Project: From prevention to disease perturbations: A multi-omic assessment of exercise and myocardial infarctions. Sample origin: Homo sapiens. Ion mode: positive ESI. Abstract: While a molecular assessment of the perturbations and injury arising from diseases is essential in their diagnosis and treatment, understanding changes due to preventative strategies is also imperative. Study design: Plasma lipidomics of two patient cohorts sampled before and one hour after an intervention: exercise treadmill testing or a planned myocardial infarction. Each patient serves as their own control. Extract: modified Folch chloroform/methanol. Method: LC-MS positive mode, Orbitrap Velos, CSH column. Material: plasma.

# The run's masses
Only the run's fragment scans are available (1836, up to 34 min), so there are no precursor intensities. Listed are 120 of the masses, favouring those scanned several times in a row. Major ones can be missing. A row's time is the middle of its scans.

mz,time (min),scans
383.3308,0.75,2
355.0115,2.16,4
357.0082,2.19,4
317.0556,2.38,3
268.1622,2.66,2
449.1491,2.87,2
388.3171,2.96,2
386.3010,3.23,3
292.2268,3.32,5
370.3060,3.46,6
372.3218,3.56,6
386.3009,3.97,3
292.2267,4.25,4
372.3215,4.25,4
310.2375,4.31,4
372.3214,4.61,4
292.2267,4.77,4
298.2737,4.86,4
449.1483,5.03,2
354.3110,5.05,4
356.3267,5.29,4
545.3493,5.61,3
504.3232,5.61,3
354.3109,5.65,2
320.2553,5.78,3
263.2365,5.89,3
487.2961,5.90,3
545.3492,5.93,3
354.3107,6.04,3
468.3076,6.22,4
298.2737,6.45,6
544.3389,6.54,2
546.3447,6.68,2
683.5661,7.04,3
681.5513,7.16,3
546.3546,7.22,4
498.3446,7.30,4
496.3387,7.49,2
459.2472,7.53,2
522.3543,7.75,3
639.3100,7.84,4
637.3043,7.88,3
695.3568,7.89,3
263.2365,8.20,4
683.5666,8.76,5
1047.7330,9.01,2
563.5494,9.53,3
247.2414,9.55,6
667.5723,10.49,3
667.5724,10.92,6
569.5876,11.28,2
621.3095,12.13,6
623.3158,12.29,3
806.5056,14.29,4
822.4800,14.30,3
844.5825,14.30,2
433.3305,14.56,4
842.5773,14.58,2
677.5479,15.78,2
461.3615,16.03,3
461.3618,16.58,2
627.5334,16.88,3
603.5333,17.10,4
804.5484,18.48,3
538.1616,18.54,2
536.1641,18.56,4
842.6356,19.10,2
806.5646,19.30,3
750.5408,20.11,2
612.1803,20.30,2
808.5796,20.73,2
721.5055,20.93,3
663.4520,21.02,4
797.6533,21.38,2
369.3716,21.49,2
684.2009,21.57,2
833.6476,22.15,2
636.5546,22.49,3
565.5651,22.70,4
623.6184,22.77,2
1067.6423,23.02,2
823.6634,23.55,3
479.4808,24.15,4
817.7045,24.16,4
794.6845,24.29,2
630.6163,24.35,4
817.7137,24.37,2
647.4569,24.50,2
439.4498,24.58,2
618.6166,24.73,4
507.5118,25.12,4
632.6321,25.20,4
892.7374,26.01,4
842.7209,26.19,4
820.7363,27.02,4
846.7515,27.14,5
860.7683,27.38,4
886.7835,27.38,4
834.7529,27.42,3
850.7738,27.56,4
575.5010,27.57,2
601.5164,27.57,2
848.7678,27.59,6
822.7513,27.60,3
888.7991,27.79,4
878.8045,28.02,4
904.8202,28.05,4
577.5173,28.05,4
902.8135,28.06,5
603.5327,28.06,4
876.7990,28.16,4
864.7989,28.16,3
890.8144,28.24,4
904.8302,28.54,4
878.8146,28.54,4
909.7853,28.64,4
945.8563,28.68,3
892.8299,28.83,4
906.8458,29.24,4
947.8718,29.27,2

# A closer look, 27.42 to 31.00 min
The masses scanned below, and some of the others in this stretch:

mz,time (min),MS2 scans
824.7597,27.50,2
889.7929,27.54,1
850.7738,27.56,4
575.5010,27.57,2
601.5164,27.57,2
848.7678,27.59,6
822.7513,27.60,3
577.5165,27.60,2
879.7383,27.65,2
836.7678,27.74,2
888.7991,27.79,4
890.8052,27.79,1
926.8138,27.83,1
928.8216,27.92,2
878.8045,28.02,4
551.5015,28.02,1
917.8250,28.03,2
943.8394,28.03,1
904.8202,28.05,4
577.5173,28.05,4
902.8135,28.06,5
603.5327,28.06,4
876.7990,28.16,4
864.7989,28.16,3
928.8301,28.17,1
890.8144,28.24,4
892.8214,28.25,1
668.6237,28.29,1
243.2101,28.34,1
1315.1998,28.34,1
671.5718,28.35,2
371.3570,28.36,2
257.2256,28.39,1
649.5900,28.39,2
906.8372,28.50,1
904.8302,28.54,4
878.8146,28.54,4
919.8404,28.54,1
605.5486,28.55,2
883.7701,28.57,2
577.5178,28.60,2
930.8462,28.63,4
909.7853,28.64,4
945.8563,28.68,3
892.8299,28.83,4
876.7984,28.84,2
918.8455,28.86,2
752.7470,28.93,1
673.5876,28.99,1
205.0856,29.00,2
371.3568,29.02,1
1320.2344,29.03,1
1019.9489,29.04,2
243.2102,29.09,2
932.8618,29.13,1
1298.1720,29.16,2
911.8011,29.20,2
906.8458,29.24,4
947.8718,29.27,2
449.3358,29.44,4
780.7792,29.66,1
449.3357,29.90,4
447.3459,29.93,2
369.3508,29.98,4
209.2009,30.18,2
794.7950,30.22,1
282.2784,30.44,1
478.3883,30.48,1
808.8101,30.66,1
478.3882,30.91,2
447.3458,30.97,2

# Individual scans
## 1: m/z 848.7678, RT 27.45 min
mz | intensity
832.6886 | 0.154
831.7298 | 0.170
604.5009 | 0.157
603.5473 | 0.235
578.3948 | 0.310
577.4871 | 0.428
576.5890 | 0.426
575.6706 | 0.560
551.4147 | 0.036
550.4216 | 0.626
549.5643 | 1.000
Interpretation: Tentative composition C53H102NO6+.

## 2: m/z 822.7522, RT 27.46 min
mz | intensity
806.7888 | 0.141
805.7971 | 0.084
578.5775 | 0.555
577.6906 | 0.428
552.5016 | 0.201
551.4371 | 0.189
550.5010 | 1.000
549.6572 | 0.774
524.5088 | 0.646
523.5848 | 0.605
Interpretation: Tentative composition C51H100NO6+.

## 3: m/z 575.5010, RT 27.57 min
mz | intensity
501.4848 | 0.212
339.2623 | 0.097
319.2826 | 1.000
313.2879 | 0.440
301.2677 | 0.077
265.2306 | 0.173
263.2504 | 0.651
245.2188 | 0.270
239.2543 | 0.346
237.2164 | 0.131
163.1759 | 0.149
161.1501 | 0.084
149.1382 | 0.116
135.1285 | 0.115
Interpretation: Ion formula C37H67O4+; adduct and structure open. A better scan would help confirm this.

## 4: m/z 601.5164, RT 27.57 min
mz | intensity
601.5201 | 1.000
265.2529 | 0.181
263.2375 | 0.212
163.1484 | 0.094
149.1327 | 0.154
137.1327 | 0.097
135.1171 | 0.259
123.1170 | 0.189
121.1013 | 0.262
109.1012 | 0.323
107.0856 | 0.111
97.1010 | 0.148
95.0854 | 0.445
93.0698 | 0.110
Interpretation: C39H69O4+; most likely C39H70O5 as [M+H-H2O]+. No structure assigned. (p = 0.85).
Peak assignments: 93.0698 C7H9+ | 95.0854 C7H11+ | 97.1010 C7H13+ | 107.0856 C8H11+ | 109.1012 C8H13+ | 121.1013 C9H13+ | 123.1170 C9H15+ | 135.1171 C10H15+ | 137.1327 C10H17+ | 149.1327 C11H17+ | 163.1484 C12H19+ | 263.2375 C18H31O+ | 265.2529 C18H33O+ | 601.5201 C39H69O4+ precursor

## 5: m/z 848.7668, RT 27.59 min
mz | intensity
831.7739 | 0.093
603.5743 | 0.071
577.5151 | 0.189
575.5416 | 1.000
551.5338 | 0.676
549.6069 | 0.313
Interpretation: Ion formula C53H102NO6+; adduct and structure open. A better scan would help confirm this.

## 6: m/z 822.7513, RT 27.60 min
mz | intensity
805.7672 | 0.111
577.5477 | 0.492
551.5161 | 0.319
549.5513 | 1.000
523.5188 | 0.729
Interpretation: Tentative composition C51H100NO6+. A better scan would help confirm this.

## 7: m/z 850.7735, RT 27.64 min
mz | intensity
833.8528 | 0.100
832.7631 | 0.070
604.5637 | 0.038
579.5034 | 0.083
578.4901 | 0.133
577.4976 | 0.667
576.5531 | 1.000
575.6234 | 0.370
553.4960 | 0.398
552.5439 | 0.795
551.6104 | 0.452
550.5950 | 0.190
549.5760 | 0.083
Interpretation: Tentative composition C53H102NO6+. What was isolated is the M+2 isotope of that ion.

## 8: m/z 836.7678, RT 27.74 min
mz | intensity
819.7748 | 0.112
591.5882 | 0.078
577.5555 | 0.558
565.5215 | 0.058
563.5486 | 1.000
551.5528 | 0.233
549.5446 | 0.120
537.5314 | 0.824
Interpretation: Ion formula C52H102NO6+; adduct and structure open. A better scan would help confirm this.

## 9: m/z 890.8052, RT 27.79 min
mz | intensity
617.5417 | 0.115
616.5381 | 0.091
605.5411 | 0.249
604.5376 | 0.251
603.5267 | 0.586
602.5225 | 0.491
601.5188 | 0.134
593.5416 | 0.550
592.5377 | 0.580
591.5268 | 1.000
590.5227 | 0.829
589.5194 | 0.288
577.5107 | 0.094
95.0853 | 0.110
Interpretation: Tentative composition C56H106NO6+. What was isolated is the M+2 isotope of that ion.

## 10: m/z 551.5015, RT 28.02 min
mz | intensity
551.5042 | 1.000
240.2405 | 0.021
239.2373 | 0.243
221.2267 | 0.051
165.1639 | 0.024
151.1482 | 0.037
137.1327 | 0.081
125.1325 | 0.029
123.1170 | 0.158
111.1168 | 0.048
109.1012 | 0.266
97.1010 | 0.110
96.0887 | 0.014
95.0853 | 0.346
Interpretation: Ion formula C35H67O4+; adduct and structure open. (p = 1.00). Likely class: Glycerolipids.
Peak assignments: 95.0853 C7H11+ | 97.1010 C7H13+ | 109.1012 C8H13+ | 111.1168 C8H15+ | 123.1170 C9H15+ | 125.1325 C9H17+ | 137.1327 C10H17+ | 151.1482 C11H19+ | 165.1639 C12H21+ | 221.2267 C16H29+ | 239.2373 C16H31O+ | 551.5042 C35H67O4+ precursor

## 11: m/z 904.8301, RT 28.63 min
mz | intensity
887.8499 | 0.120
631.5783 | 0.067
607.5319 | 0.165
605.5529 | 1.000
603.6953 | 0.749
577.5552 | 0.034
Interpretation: Tentative composition C57H110NO6+.

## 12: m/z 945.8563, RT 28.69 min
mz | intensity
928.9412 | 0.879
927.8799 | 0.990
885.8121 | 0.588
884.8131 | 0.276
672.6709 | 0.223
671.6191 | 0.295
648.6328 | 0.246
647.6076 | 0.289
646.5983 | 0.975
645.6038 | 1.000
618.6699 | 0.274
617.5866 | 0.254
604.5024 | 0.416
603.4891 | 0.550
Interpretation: Tentative composition C59H113N2O6+. Another ion of the same compound would help confirm this.

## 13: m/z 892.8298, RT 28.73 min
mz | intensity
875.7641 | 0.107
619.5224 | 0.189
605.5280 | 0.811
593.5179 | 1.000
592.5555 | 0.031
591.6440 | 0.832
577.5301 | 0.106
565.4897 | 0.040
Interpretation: Tentative composition C56H110NO6+.

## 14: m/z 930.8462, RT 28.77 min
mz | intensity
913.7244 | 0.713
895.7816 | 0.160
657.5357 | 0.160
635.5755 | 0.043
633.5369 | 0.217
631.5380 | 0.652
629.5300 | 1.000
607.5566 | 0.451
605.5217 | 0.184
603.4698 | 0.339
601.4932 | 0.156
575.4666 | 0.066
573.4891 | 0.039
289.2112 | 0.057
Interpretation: Tentative composition C59H112NO6+. Some main peaks are unassigned, so the spectrum may be mixed.

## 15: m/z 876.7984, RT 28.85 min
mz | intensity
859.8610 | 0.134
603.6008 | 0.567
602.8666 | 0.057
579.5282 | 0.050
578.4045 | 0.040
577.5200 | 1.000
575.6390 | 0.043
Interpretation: Tentative composition C55H106NO6+.
Peak assignments: 577.5200 C37H69O4+

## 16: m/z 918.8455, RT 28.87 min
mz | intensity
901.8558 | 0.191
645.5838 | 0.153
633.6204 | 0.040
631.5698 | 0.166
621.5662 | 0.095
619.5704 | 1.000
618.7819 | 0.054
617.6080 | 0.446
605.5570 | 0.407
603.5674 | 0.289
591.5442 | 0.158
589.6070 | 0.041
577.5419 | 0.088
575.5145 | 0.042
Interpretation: Ion formula C58H112NO6+; adduct and structure open. A better scan would help confirm this.

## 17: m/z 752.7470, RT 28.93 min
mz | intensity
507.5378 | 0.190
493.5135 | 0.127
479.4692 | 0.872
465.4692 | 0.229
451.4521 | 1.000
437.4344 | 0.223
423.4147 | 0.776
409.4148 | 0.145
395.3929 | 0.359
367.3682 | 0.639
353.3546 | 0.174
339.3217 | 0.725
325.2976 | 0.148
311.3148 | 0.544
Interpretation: Tentative composition C48H98NO4+. Some main peaks are unassigned, so the spectrum may be mixed.

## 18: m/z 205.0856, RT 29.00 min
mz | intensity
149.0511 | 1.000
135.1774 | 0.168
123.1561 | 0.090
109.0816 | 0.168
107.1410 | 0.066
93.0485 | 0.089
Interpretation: Ion formula C12H13O3+; adduct and structure open. A better scan would help confirm this. Some main peaks are unassigned, so the spectrum may be mixed.

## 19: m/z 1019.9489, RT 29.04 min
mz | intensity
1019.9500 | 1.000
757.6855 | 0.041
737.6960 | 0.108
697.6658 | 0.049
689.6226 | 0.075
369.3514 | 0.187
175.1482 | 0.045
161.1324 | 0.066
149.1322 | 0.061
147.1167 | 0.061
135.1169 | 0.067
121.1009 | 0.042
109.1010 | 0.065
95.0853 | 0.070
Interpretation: C72H123O2+; most likely C72H122O2 as [M+H]+. No structure assigned. A better scan would help confirm this. (p = 0.71).
Ranked candidates for C72H122O2 [M+H]+: 0.25 CC(C)CCCC(C)C1CCC2C3CC=C4CC(CCCCCCCCC=CCCCCCCCC(=O)OC5CCC6(C)C(=CCC7C6CCC6(C)C(C(C)CCCC(C)C)CCC76)C5)CCC4(C)C3CCC12C | 0.75 something else
Peak assignments: 95.0853 C7H11+ | 109.1010 C8H13+ | 121.1009 C9H13+ | 135.1169 C10H15+ | 147.1167 C11H15+ | 149.1322 C11H17+ | 161.1324 C12H17+ | 175.1482 C13H19+ | 369.3514 C27H45+ | 689.6226 C48H81O2+ | 697.6658 C51H85+ | 737.6960 C54H89+ | 757.6855 C53H89O2+ | 1019.9500 C72H123O2+ precursor

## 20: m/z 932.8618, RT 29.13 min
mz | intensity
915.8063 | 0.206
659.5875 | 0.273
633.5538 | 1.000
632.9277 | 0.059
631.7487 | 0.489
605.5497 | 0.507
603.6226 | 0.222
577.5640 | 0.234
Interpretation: Ion formula C59H114NO6+; adduct and structure open.

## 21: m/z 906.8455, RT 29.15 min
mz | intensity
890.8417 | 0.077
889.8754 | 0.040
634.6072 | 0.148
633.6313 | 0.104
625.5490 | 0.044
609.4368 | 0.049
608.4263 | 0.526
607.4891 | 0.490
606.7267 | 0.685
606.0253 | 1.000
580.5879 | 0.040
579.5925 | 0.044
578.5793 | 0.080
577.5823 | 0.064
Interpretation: Tentative composition C57H112NO6+. Some main peaks are unassigned, so the spectrum may be mixed.

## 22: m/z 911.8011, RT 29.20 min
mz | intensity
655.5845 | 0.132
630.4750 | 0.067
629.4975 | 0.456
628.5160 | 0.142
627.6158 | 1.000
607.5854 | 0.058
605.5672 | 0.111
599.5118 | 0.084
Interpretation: Ion formula C57H108NaO6+; adduct and structure open. A better scan would help confirm this. Some main peaks are unassigned, so the spectrum may be mixed.

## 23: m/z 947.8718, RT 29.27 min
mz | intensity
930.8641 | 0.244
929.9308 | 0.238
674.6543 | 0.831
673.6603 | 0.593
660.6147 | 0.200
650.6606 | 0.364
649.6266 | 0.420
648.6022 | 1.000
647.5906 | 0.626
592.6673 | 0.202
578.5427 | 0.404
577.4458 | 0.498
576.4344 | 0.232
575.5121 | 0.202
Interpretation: Tentative composition C59H115N2O6+. A better scan would help confirm this. (p = 0.78).
Peak assignments: 647.5906 C37H79N2O6+ | 649.6266 C41H81N2O3+ | 660.6147 C39H82NO6+ | 673.6603 C44H85N2O2+

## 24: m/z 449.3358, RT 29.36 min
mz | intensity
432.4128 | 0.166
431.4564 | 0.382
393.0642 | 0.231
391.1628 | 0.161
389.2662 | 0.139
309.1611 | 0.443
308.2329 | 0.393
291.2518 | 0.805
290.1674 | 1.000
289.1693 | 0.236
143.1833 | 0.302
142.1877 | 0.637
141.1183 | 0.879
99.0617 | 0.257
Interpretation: Tentative composition C26H45N2O4+. A better scan would help confirm this. Some main peaks are unassigned, so the spectrum may be mixed.

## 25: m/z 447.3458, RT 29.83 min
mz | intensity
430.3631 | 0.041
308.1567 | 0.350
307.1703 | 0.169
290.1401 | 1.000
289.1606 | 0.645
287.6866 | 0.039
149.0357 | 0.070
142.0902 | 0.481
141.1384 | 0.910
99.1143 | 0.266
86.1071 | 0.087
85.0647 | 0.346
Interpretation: Tentative composition C28H47O4+. Some main peaks are unassigned, so the spectrum may be mixed.

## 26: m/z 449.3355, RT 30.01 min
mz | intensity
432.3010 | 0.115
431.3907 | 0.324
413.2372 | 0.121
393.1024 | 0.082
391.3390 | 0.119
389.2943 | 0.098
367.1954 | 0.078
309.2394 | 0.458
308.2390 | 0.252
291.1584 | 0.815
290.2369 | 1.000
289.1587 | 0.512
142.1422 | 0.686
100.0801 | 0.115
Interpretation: Tentative composition C26H45N2O4+. A better scan would help confirm this.

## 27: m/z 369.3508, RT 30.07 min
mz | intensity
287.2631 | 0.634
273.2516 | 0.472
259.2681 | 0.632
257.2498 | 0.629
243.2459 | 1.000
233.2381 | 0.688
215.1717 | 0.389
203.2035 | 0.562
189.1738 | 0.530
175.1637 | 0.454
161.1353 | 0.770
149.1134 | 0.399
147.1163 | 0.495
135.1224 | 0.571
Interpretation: Tentative composition C27H45+. A better scan would help confirm this. Some main peaks are unassigned, so the spectrum may be mixed.

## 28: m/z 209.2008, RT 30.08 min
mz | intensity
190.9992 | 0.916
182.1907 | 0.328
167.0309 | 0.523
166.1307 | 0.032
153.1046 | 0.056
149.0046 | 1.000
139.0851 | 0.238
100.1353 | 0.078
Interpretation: Ion formula C13H25N2+; adduct and structure open. A better scan would help confirm this. Some main peaks are unassigned, so the spectrum may be mixed.

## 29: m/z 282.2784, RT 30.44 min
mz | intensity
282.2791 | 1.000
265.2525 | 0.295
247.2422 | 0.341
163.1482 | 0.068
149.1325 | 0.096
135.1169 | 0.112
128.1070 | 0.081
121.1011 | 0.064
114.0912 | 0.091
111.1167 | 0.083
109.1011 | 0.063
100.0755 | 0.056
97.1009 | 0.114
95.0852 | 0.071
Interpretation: A weak lead: FA 18:1 amide, C18H35NO, [M+H]+. (p = 0.61).
Peak assignments: 95.0852 C7H11+ | 97.1009 C7H13+ | 100.0755 C5H10NO+ | 109.1011 C8H13+ | 111.1167 C8H15+ | 114.0912 C6H12NO+ | 121.1011 C9H13+ | 128.1070 C7H14NO+ | 135.1169 C10H15+ | 149.1325 C11H17+ | 247.2422 C18H31+ | 265.2525 C18H33O+ | 282.2791 C18H36NO+ precursor

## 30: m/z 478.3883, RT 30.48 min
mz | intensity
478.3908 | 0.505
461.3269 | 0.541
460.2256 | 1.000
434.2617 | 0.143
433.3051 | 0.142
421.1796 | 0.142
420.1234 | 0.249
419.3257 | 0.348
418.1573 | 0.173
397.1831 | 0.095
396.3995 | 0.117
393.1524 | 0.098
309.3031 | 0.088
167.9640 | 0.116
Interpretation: Tentative composition C29H52NO4+. A better scan would help confirm this. Some main peaks are unassigned, so the spectrum may be mixed.

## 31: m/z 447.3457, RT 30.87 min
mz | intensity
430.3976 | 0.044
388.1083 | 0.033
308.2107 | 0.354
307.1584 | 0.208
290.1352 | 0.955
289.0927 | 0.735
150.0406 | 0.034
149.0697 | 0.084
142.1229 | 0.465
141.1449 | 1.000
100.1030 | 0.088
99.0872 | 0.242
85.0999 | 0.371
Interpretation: Tentative composition C28H47O4+. A better scan would help confirm this. Some main peaks are unassigned, so the spectrum may be mixed.

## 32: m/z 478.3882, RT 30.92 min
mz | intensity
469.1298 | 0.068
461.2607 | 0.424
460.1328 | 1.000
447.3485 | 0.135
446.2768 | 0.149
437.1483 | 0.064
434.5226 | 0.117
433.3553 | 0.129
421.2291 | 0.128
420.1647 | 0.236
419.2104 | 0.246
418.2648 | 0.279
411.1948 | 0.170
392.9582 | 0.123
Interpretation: Tentative composition C29H52NO4+. Some main peaks are unassigned, so the spectrum may be mixed.

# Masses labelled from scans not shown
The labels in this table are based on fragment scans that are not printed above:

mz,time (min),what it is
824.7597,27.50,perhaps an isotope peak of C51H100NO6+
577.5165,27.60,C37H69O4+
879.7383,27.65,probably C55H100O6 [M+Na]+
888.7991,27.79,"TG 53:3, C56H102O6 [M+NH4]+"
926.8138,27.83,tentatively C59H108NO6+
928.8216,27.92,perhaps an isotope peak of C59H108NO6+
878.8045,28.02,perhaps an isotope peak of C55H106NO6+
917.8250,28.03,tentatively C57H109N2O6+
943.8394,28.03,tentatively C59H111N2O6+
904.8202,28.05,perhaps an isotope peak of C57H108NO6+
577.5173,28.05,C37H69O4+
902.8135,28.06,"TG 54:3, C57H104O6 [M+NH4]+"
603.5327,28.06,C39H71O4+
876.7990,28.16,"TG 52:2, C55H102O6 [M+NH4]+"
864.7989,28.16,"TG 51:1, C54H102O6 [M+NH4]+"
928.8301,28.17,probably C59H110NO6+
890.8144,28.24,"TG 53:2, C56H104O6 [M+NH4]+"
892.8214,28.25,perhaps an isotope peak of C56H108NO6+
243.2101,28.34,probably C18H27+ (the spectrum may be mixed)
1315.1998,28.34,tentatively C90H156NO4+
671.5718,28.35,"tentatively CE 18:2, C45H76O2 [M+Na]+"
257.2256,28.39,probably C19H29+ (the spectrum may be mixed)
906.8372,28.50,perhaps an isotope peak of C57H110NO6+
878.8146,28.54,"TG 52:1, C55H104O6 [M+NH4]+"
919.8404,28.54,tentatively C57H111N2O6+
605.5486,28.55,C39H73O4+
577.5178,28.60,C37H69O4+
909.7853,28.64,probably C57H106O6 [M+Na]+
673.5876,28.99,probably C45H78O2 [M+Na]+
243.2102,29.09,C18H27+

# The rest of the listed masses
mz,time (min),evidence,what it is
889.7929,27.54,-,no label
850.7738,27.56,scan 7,perhaps an isotope peak of C53H102NO6+
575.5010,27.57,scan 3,probably C37H67O4+
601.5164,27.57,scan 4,probably C39H70O5 [M+H-H2O]+
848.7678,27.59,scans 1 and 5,tentatively C53H102NO6+
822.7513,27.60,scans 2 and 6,tentatively C51H100NO6+
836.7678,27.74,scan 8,probably C52H102NO6+
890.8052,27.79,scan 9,perhaps an isotope peak of C56H106NO6+
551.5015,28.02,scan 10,C35H67O4+
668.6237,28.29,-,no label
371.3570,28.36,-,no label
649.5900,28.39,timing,probably [M+H]+ of the molecule that gives 671.5718 (tentatively CE 18:2)
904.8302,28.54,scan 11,tentatively C57H110NO6+
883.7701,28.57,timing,probably [M+Na]+ of the molecule that gives 878.8146 (TG 52:1)
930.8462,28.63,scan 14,tentatively C59H112NO6+ (the spectrum may be mixed)
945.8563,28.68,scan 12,tentatively C59H113N2O6+
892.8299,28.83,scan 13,tentatively C56H110NO6+
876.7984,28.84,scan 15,tentatively C55H106NO6+
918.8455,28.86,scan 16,probably C58H112NO6+
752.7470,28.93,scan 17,tentatively C48H98NO4+ (the spectrum may be mixed)
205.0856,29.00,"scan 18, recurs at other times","probably C12H13O3+ (the spectrum may be mixed) (perhaps background, or a peak's tail)"
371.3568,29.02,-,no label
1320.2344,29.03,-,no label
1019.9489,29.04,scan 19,probably C72H122O2 [M+H]+
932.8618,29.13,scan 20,probably C59H114NO6+
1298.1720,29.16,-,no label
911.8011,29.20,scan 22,probably C57H108NaO6+ (the spectrum may be mixed)
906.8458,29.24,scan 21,tentatively C57H112NO6+ (the spectrum may be mixed)
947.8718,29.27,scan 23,tentatively C59H115N2O6+
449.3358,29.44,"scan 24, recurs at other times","tentatively C26H45N2O4+ (the spectrum may be mixed) (perhaps background, or a peak's tail)"
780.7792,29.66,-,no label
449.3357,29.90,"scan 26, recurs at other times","tentatively C26H45N2O4+ (perhaps background, or a peak's tail)"
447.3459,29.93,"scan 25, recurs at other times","tentatively C28H47O4+ (the spectrum may be mixed) (perhaps background, or a peak's tail)"
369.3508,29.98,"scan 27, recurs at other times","tentatively C27H45+ (the spectrum may be mixed) (perhaps background, or a peak's tail)"
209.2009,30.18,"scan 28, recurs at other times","probably C13H25N2+ (the spectrum may be mixed) (perhaps background, or a peak's tail)"
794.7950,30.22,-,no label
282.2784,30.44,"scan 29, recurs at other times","tentatively FA 18:1 amide, C18H35NO [M+H]+, usually a lab contaminant (perhaps background, or a peak's tail)"
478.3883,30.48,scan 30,tentatively C29H52NO4+ (the spectrum may be mixed)
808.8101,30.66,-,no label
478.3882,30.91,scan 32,tentatively C29H52NO4+ (the spectrum may be mixed)
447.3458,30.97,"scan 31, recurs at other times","tentatively C28H47O4+ (the spectrum may be mixed) (perhaps background, or a peak's tail)"

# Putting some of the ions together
- At 28.35 min, 2 masses probably come from one molecule, tentatively CE 18:2 (C45H76O2): 671.5718 [M+Na]+ and 649.5900 [M+H]+.
- At 28.54 min, 2 masses probably come from one molecule, TG 52:1 (C55H104O6): 878.8146 [M+NH4]+ and 883.7701 [M+Na]+.